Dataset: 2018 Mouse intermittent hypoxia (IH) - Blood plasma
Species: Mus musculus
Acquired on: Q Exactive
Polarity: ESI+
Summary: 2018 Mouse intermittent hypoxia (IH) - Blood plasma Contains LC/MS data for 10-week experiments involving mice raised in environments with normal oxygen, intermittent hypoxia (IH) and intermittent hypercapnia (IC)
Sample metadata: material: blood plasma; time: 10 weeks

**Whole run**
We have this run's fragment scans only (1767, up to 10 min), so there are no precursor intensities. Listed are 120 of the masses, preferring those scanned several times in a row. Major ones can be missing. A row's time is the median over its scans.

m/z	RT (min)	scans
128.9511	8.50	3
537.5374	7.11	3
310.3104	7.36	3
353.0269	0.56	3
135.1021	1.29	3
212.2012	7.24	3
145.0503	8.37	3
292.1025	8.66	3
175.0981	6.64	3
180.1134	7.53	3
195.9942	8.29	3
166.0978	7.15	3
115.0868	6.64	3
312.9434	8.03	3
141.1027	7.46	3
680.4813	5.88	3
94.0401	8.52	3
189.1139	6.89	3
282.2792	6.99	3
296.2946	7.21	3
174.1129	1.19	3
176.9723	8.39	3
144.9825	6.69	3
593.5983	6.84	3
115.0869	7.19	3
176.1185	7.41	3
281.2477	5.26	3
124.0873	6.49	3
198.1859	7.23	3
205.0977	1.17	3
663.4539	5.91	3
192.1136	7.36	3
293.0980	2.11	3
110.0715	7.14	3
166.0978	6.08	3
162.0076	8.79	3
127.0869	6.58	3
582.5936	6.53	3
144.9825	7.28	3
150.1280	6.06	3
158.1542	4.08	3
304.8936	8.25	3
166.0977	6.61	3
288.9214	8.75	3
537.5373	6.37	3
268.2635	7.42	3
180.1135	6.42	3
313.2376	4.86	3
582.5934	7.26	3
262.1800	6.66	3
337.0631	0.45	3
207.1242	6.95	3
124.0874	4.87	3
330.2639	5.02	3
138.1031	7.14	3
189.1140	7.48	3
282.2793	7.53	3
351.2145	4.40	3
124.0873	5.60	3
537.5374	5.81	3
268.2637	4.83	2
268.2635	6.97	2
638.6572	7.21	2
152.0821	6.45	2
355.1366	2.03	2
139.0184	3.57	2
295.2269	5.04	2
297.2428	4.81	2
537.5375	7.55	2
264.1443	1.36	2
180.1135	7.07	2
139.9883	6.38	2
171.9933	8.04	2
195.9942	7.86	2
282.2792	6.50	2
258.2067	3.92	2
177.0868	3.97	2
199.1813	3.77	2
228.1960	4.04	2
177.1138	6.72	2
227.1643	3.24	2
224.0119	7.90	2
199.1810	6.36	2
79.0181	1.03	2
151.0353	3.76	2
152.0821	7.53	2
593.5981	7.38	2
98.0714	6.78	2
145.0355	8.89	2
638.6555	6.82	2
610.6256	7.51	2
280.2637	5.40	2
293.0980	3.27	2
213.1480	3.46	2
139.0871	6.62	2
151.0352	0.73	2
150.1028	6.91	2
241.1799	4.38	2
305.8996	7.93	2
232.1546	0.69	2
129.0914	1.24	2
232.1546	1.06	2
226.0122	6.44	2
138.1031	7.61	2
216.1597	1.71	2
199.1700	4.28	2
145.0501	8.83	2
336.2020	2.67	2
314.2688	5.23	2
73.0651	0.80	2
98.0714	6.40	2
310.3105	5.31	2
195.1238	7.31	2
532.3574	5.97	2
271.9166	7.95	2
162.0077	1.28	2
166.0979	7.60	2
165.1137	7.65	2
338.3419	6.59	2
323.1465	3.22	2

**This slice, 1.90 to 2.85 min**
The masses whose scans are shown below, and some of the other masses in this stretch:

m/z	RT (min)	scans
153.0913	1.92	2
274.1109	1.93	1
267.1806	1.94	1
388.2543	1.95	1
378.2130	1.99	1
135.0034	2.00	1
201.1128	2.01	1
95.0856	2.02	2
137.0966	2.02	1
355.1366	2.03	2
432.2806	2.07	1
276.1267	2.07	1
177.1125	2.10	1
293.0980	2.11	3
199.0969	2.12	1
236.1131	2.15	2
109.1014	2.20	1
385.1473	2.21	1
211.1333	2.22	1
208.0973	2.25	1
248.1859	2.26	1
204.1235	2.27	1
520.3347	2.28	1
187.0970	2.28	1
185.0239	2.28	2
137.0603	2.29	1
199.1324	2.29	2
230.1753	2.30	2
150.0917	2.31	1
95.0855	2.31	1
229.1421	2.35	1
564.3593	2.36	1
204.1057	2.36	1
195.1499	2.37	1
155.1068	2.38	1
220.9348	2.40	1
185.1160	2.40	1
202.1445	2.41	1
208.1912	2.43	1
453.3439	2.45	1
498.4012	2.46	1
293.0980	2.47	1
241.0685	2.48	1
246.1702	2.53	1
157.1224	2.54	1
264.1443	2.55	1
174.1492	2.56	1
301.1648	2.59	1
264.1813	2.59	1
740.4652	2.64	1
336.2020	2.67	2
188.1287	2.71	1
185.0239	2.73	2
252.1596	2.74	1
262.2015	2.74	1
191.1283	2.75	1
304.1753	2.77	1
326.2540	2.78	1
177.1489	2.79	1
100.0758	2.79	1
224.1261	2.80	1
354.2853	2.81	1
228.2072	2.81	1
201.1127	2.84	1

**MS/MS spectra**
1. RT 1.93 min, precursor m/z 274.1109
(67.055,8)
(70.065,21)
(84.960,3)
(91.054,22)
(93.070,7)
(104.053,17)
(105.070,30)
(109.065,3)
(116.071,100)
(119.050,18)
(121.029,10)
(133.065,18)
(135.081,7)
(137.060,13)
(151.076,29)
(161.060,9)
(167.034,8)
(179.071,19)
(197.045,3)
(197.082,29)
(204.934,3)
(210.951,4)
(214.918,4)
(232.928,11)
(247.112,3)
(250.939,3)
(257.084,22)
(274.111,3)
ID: Best ion formula, uncertain: C12H20NO4S+.
Peak formulas, by exact mass: 274.111 = C12H20NO4S+ (precursor) | 257.084 = C12H17O4S+ (loss of NH3) | 197.082 = C10H13O4+ (loss of C2H7NS) | 179.071 = C10H11O3+ | 167.034 = C8H7O4+ | 161.060 = C10H9O2+ | 151.076 = C9H11O2+ (loss of C3H9NO2S) | 137.060 = C8H9O2+ (loss of C4H11NO2S) | 135.081 = C9H11O+ (loss of C3H9NO3S) | 133.065 = C9H9O+ | 121.029 = C7H5O2+ | 119.050 = C8H7O+ | 116.071 = C5H10NO2+ (loss of C7H10O2S) | 105.070 = C8H9+ (loss of C4H11NO4S) | 104.053 = C4H10NS+ (loss of C8H10O4) | 93.070 = C7H9+ (loss of C5H11NO4S) | 91.054 = C7H7+ (loss of C5H13NO4S) | 70.065 = C4H8N+ | 67.055 = C5H7+

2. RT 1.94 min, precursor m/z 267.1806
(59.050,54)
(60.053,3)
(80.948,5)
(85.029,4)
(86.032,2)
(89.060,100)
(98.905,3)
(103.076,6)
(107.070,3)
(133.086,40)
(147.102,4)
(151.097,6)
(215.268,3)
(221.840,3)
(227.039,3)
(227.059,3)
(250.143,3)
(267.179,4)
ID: C12H27O6+; most likely C12H26O6 as [M+H]+. No structure assigned.
Peak formulas, by exact mass: 267.179 = C12H27O6+ (precursor) | 151.097 = C6H15O4+ (loss of C6H12O2) | 147.102 = C7H15O3+ (loss of C5H12O3) | 133.086 = C6H13O3+ (loss of C6H14O3) | 103.076 = C5H11O2+ (loss of C7H16O4) | 89.060 = C4H9O2+ (loss of C8H18O4) | 59.050 = C3H7O+
Candidates for C12H26O6 [M+H]+, with the chance of each: CC(O)COCCOCCOCCOCC(C)O, p=0.08 | CC(CO)OCCOCCOCCOC(C)CO, p=0.05 | OCCCOCCOCCOCCOCCCO, p=0.05 | CC(CO)OCC(C)OCCOCCOCCO (in silico), p=0.04 | CC(O)COC(C)COCCOCCOCCO (in silico), p=0.03 | other, p=0.75

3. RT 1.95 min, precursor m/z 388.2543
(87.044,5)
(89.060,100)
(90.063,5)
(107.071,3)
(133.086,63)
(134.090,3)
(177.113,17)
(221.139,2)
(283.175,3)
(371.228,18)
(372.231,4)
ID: Octaethylene glycol, OCCOCCOCCOCCOCCOCCOCCOCCO; C16H34O9, [M+NH4]+. No standard was run. Class: Organooxygen compounds.
Peak formulas, by exact mass: 371.228 = C16H35O9+ (loss of NH3) | 177.113 = C8H17O4+ (piece *CCOCCOCCOCCO) | 133.086 = C6H13O3+ (piece *CCOCCOCCO) | 89.060 = C4H9O2+ (piece *CCOCCO) | 87.044 = C4H7O2+
Candidates for C16H34O9 [M+NH4]+, with the chance of each: Octaethylene glycol, OCCOCCOCCOCCOCCOCCOCCOCCO, p=0.90 | other, p=0.10

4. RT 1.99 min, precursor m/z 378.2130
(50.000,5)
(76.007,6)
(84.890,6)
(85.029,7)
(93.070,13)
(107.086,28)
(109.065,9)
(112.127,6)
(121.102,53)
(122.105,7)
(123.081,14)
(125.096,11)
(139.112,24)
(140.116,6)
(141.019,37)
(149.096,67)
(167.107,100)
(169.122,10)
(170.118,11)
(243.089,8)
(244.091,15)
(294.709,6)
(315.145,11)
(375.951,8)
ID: C17H32NO8+; most likely C17H28O8 as [M+NH4]+. No structure assigned.
Peak formulas, by exact mass: 315.145 = C15H23O7+ | 170.118 = C9H16NO2+ | 169.122 = C10H17O2+ | 167.107 = C10H15O2+ | 149.096 = C10H13O+ | 141.019 = C6H5O4+ | 139.112 = C9H15O+ | 125.096 = C8H13O+ | 123.081 = C8H11O+ | 121.102 = C9H13+ | 109.065 = C7H9O+ | 107.086 = C8H11+ | 93.070 = C7H9+ | 85.029 = C4H5O2+

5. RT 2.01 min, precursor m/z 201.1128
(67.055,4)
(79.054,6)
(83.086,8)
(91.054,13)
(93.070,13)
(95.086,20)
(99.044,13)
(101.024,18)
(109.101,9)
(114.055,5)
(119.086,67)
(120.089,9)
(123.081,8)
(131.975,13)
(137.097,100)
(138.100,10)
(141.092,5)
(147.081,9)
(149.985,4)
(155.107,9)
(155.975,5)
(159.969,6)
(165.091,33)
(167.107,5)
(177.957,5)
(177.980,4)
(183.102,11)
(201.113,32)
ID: Ion formula C10H17O4+; adduct and structure open.
Peak formulas, by exact mass: 201.113 = C10H17O4+ (precursor) | 183.102 = C10H15O3+ (loss of H2O) | 165.091 = C10H13O2+ (loss of 2 H2O) | 155.107 = C9H15O2+ (loss of CH2O2) | 147.081 = C10H11O+ (loss of 3 H2O) | 141.092 = C8H13O2+ (loss of C2H4O2) | 137.097 = C9H13O+ (loss of CH2O2 + H2O) | 123.081 = C8H11O+ (loss of C2H6O3) | 119.086 = C9H11+ | 109.101 = C8H13+ (loss of C2H4O4) | 101.024 = C4H5O3+ (loss of C6H12O) | 99.044 = C5H7O2+ (loss of C5H10O2) | 95.086 = C7H11+ (loss of C3H6O4) | 93.070 = C7H9+ (loss of C3H8O4) | 91.054 = C7H7+ | 83.086 = C6H11+ (loss of C4H6O4) | 79.054 = C6H7+ (loss of C4H10O4) | 67.055 = C5H7+ (loss of C5H10O4)

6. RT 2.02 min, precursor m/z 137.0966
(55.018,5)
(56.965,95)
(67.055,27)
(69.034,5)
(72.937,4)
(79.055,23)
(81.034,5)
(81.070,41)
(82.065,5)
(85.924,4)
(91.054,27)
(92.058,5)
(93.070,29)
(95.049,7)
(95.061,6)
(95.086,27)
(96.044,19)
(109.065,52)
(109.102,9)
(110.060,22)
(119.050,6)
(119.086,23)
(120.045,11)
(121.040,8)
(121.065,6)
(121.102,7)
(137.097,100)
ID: Ion formula C9H13O+; adduct and structure open. Possibly formed in the source.
Peak formulas, by exact mass: 137.097 = C9H13O+ (precursor) | 121.065 = C8H9O+ (loss of CH4) | 119.086 = C9H11+ (loss of H2O) | 109.102 = C8H13+ (loss of CO) | 109.065 = C7H9O+ (loss of C2H4) | 95.086 = C7H11+ (loss of C2H2O) | 95.049 = C6H7O+ (loss of C3H6) | 93.070 = C7H9+ (loss of C2H4O) | 91.054 = C7H7+ (loss of C2H6O) | 81.070 = C6H9+ (loss of C3H4O) | 81.034 = C5H5O+ (loss of C4H8) | 79.055 = C6H7+ (loss of C3H6O) | 69.034 = C4H5O+ (loss of C5H8) | 67.055 = C5H7+ (loss of C4H6O) | 55.018 = C3H3O+ (loss of C6H10)

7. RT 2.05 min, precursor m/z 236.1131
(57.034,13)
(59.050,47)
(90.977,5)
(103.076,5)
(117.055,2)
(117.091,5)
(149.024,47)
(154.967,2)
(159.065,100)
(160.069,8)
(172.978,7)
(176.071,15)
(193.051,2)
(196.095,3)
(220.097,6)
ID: C9H18NO6+; most likely C9H14O6 as [M+NH4]+. No structure assigned.
Peak formulas, by exact mass: 159.065 = C7H11O4+ (loss of C2H7NO2) | 117.091 = C6H13O2+ (loss of C3H5NO4) | 103.076 = C5H11O2+ (loss of C4H7NO4) | 59.050 = C3H7O+ (loss of C6H11NO5) | 57.034 = C3H5O+ (loss of C6H13NO5)
Candidates for C9H14O6 [M+NH4]+, with the chance of each: 1,1-diacetyloxypropan-2-yl acetate, CC(=O)OC(C)C(OC(C)=O)OC(C)=O, p=0.24 | triacetin, CC(=O)OCC(COC(C)=O)OC(C)=O, p=0.21 | 3,3-diacetyloxypropyl acetate, CC(=O)OCCC(OC(C)=O)OC(C)=O, p=0.05 | other, p=0.50

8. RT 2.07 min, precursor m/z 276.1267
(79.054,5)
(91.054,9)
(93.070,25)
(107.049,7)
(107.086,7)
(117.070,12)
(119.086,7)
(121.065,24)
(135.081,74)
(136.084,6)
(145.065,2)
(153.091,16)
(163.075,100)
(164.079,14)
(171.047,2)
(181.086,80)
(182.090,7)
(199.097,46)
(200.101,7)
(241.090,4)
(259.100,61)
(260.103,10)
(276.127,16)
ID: C12H22NO4S+; most likely C12H18O4S as [M+NH4]+. No structure assigned.
Peak formulas, by exact mass: 276.127 = C12H22NO4S+ (precursor) | 259.100 = C12H19O4S+ (loss of NH3) | 241.090 = C12H17O3S+ (loss of H2O + NH3) | 199.097 = C10H15O4+ (loss of C2H7NS) | 181.086 = C10H13O3+ | 163.075 = C10H11O2+ | 153.091 = C9H13O2+ (loss of C3H9NO2S) | 135.081 = C9H11O+ | 121.065 = C8H9O+ | 119.086 = C9H11+ | 117.070 = C9H9+ | 107.086 = C8H11+ (loss of C4H11NO4S) | 107.049 = C7H7O+ | 93.070 = C7H9+ (loss of C5H13NO4S) | 91.054 = C7H7+ | 79.054 = C6H7+ (loss of C6H15NO4S)

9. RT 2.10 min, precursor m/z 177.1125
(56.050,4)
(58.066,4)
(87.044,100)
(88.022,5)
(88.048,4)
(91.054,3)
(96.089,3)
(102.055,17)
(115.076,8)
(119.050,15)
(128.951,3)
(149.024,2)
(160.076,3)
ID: C8H17O4+; most likely C8H16O4 as [M+H]+. No structure assigned.
Peak formulas, by exact mass: 115.076 = C6H11O2+ (loss of C2H6O2) | 87.044 = C4H7O2+ (loss of C4H10O2)
Candidates for C8H16O4 [M+H]+, with the chance of each: 2-(2-ethoxyethoxy)ethyl acetate, CCOCCOCCOC(C)=O, p=0.14 | other, p=0.86

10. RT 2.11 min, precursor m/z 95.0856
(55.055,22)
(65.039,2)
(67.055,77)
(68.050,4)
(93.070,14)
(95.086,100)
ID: Ion formula C7H11+; adduct and structure open. Possibly formed in the source.
Peak formulas, by exact mass: 95.086 = C7H11+ (precursor) | 67.055 = C5H7+ (loss of C2H4) | 55.055 = C4H7+ (loss of C3H4)

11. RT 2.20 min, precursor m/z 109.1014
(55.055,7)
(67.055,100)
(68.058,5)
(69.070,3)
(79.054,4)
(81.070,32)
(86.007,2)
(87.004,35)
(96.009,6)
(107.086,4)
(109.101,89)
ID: Ion formula C8H13+; adduct and structure open.
Peak formulas, by exact mass: 109.101 = C8H13+ (precursor) | 81.070 = C6H9+ (loss of C2H4) | 79.054 = C6H7+ (loss of C2H6) | 67.055 = C5H7+ (loss of C3H6) | 55.055 = C4H7+ (loss of C4H6)

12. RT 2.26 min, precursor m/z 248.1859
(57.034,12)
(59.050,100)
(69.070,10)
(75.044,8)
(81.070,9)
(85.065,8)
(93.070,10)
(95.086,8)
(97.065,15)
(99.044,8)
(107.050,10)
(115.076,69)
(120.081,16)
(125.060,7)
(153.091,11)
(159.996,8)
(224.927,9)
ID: Ion formula C12H26NO4+; adduct and structure open.
Peak formulas, by exact mass: 153.091 = C9H13O2+ | 125.060 = C7H9O2+ | 115.076 = C6H11O2+ (loss of C6H15NO2) | 107.050 = C7H7O+ | 99.044 = C5H7O2+ | 97.065 = C6H9O+ | 95.086 = C7H11+ | 93.070 = C7H9+ | 85.065 = C5H9O+ (loss of C7H17NO3) | 81.070 = C6H9+ | 75.044 = C3H7O2+ (loss of C9H19NO2) | 69.070 = C5H9+ (loss of C7H17NO4) | 59.050 = C3H7O+ (loss of C9H19NO3) | 57.034 = C3H5O+ (loss of C9H21NO3)

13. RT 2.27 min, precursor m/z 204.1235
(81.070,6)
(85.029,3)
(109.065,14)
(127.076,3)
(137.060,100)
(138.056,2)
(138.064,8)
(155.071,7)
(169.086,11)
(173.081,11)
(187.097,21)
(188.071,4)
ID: Ion formula C9H18NO4+; adduct and structure open.
Peak formulas, by exact mass: 187.097 = C9H15O4+ (loss of NH3) | 173.081 = C8H13O4+ (loss of CH5N) | 169.086 = C9H13O3+ (loss of H2O + NH3) | 155.071 = C8H11O3+ | 137.060 = C8H9O2+ | 109.065 = C7H9O+ | 81.070 = C6H9+ (loss of C3H9NO4)

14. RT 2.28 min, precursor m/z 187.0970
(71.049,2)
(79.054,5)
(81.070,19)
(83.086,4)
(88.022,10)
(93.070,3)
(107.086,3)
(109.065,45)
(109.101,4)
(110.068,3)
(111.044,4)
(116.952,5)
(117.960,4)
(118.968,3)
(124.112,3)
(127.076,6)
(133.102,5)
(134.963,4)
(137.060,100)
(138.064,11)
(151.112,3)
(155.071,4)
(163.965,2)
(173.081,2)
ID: C9H15O4+; most likely C9H14O4 as [M+H]+. No structure assigned.
Peak formulas, by exact mass: 155.071 = C8H11O3+ (loss of CH4O) | 137.060 = C8H9O2+ | 127.076 = C7H11O2+ (loss of C2H4O2) | 111.044 = C6H7O2+ (loss of C3H8O2) | 109.065 = C7H9O+ (loss of C2H6O3) | 81.070 = C6H9+ (loss of C3H6O4) | 79.054 = C6H7+ (loss of C3H8O4)

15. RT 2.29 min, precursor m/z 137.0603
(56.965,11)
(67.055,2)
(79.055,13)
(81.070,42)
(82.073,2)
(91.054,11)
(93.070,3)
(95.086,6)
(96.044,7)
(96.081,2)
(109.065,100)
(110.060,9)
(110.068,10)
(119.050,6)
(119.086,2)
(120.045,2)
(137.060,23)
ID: Ion formula C8H9O2+; adduct and structure open.
Peak formulas, by exact mass: 137.060 = C8H9O2+ (precursor) | 119.050 = C8H7O+ (loss of H2O) | 109.065 = C7H9O+ (loss of CO) | 91.054 = C7H7+ (loss of CH2O2) | 81.070 = C6H9+ (loss of C2O2) | 79.055 = C6H7+ (loss of C2H2O2)

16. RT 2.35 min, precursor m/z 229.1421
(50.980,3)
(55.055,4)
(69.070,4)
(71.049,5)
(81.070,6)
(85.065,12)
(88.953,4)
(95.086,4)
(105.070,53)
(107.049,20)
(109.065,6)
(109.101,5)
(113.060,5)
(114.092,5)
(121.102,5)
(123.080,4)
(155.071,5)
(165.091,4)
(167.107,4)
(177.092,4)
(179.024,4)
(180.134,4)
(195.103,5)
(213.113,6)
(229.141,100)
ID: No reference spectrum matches. No formula scored well. Small ions: 155.071 C8H11O3+, 123.080 C8H11O+, 121.102 C9H13+, 113.060 C6H9O2+, 109.101 C8H13+, 109.065 C7H9O+, 95.086 C7H11+, 85.065 C5H9O+, 81.070 C6H9+, 71.049 C4H7O+, 69.070 C5H9+, 55.055 C4H7+.

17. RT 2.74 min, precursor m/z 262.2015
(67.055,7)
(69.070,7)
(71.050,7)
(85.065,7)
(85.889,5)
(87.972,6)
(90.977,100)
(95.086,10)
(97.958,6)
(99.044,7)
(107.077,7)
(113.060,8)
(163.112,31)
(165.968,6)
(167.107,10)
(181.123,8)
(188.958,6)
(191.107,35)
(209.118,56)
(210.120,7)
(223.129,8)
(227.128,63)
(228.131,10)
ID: Best ion formula, uncertain: C13H28NO4+. This spectrum alone may not be enough to confirm it. Much of the strong signal is not assigned to this ion.

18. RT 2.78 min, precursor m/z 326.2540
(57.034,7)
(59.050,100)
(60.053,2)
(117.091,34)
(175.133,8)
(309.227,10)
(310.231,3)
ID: Likely PPG (5), CC(O)COC(C)COC(C)COC(C)COC(C)CO (C15H32O6, [M+NH4]+). Class: Organooxygen compounds.
Peak formulas, by exact mass: 309.227 = C15H33O6+ (loss of NH3) | 175.133 = C9H19O3+ | 117.091 = C6H13O2+ | 59.050 = C3H7O+ | 57.034 = C3H5O+
Candidates for C15H32O6 [M+NH4]+, with the chance of each: PPG (5), CC(O)COC(C)COC(C)COC(C)COC(C)CO, p=0.71 | OCCCOCCCOCCCOCCCOCCCO, p=0.09 | CC(O)COCC(C)OC(C)COCC(C)OC(C)CO, p=0.03 | other, p=0.17

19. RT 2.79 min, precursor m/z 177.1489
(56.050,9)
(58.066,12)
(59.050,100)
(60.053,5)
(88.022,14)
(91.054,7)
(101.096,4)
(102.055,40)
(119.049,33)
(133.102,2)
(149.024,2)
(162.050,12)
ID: C9H21O3+; most likely C9H20O3 as [M+H]+. No structure assigned. Much of the strong signal is not assigned to this ion.

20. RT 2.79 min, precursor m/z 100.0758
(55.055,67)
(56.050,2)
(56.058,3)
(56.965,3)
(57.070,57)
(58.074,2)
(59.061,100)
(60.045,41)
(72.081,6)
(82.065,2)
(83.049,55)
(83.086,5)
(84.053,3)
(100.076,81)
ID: C5H10NO+; most likely C5H9NO as [M+H]+. No structure assigned.
Peak formulas, by exact mass: 100.076 = C5H10NO+ (precursor) | 83.049 = C5H7O+ (loss of NH3) | 72.081 = C4H10N+ (loss of CO) | 60.045 = C2H6NO+ (loss of C3H4) | 57.070 = C4H9+ (loss of HNCO) | 55.055 = C4H7+ (loss of CH3NO)
Candidates for C5H9NO [M+H]+, with the chance of each: 2-methylbut-2-enamide, CC=C(C)C(N)=O, p=0.18 | other, p=0.82

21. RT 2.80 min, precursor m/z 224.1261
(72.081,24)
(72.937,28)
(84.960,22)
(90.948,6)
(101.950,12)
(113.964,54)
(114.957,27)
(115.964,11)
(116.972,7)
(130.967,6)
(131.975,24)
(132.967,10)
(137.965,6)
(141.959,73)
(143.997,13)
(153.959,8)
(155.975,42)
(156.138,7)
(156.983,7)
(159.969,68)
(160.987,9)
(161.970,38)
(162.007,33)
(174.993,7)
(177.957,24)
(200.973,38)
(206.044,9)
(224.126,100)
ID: Ion formula C10H19NNaO3+; adduct and structure open. Another ion of the same compound would help confirm this. Much of the strong signal is not assigned to this ion.

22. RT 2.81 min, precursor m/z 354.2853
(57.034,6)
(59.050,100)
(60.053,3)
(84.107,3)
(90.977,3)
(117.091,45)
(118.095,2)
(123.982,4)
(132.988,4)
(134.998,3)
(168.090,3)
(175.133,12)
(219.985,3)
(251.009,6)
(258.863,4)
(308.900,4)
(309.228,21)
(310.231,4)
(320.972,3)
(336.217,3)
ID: Best ion formula, uncertain: C17H40NO6+. This spectrum alone may not be enough to confirm it.
Peak formulas, by exact mass: 309.228 = C15H33O6+ (loss of C2H7N) | 175.133 = C9H19O3+ | 117.091 = C6H13O2+ | 59.050 = C3H7O+ | 57.034 = C3H5O+
Candidates for C17H36O6 [M+NH4]+, with the chance of each: CCOCC(C)OCC(C)OCC(C)OCC(C)OCC(C)O, p=0.12 | CCOC(C)COC(C)COC(C)COC(C)COC(C)CO, p=0.08 | other, p=0.80

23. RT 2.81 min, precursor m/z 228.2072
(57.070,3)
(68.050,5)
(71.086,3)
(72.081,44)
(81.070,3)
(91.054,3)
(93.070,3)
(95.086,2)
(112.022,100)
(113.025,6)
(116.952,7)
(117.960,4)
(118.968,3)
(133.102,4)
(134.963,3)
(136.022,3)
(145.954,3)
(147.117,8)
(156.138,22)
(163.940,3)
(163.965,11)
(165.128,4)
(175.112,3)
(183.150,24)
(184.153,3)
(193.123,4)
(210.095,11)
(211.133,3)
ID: Best ion formula, uncertain: C12H26N3O+. This spectrum alone may not be enough to confirm it. Much of the strong signal is not assigned to this ion.

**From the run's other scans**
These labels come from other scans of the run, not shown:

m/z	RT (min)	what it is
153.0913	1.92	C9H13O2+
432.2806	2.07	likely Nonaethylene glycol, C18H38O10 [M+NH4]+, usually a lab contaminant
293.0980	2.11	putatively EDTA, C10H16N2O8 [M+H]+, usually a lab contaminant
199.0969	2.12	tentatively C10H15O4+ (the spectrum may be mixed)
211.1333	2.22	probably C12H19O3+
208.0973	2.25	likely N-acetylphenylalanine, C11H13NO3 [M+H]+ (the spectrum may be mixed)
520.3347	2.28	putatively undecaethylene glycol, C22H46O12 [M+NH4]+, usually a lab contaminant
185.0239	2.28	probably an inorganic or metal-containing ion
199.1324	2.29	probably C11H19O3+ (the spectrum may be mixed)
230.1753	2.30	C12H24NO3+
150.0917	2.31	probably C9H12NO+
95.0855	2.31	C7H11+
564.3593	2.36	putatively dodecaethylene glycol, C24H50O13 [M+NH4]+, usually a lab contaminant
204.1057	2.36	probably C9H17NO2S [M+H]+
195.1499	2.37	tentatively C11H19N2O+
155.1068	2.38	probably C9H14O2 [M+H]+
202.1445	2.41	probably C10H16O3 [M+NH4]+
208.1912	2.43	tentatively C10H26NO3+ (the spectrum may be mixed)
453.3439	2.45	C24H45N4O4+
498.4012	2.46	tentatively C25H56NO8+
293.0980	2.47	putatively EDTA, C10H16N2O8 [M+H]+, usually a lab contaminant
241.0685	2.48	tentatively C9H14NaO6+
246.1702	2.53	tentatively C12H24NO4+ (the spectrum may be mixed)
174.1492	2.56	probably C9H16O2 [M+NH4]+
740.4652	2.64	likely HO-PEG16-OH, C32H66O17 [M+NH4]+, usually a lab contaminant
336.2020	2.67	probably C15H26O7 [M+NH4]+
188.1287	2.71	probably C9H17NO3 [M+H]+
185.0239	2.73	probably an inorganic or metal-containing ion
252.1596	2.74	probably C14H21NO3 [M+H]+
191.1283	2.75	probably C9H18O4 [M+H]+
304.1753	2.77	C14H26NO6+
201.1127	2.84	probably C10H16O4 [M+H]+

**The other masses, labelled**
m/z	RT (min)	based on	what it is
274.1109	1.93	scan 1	tentatively C12H20NO4S+
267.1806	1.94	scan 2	probably C12H26O6 [M+H]+
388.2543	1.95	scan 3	Octaethylene glycol, C16H34O9 [M+NH4]+, usually a lab contaminant
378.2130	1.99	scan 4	probably C17H28O8 [M+NH4]+
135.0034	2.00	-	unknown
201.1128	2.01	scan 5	C10H17O4+
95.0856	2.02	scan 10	C7H11+
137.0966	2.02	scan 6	probably C9H13O+
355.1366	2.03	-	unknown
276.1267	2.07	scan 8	probably C12H18O4S [M+NH4]+
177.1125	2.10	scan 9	probably C8H16O4 [M+H]+
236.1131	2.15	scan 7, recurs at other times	probably C9H14O6 [M+NH4]+ (perhaps background, or a peak's tail)
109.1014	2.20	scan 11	C8H13+
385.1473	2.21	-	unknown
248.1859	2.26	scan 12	C12H26NO4+
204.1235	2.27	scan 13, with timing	probably [M+NH4]+ of the molecule that gives 187.0970 (C9H14O4)
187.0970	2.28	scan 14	probably C9H14O4 [M+H]+
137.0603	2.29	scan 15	C8H9O2+
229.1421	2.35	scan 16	unknown
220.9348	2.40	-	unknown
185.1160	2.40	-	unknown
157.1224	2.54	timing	probably [M+H]+ of the molecule that gives 174.1492 (C9H16O2)
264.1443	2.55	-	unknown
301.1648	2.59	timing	probably [M+H-H2O]+ of the molecule that gives 336.2020 (C15H26O7)
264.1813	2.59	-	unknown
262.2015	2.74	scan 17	tentatively C13H28NO4+ (the spectrum may be mixed)
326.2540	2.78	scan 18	likely PPG (5), C15H32O6 [M+NH4]+, usually a lab contaminant
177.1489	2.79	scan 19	probably C9H20O3 [M+H]+ (the spectrum may be mixed)
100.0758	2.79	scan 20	probably C5H9NO [M+H]+
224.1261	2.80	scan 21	probably C10H19NNaO3+ (the spectrum may be mixed)
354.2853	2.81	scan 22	tentatively C17H40NO6+
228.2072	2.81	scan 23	tentatively C12H26N3O+ (the spectrum may be mixed)

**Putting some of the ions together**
- At 2.28 min, 2 masses probably come from one molecule, C9H14O4: 187.0970 [M+H]+ and 204.1235 [M+NH4]+.
- At 2.56 min, 2 masses probably come from one molecule, C9H16O2: 174.1492 [M+NH4]+ and 157.1224 [M+H]+.
- At 2.67 min, 2 masses probably come from one molecule, C15H26O7: 336.2020 [M+NH4]+ and 301.1648 [M+H-H2O]+.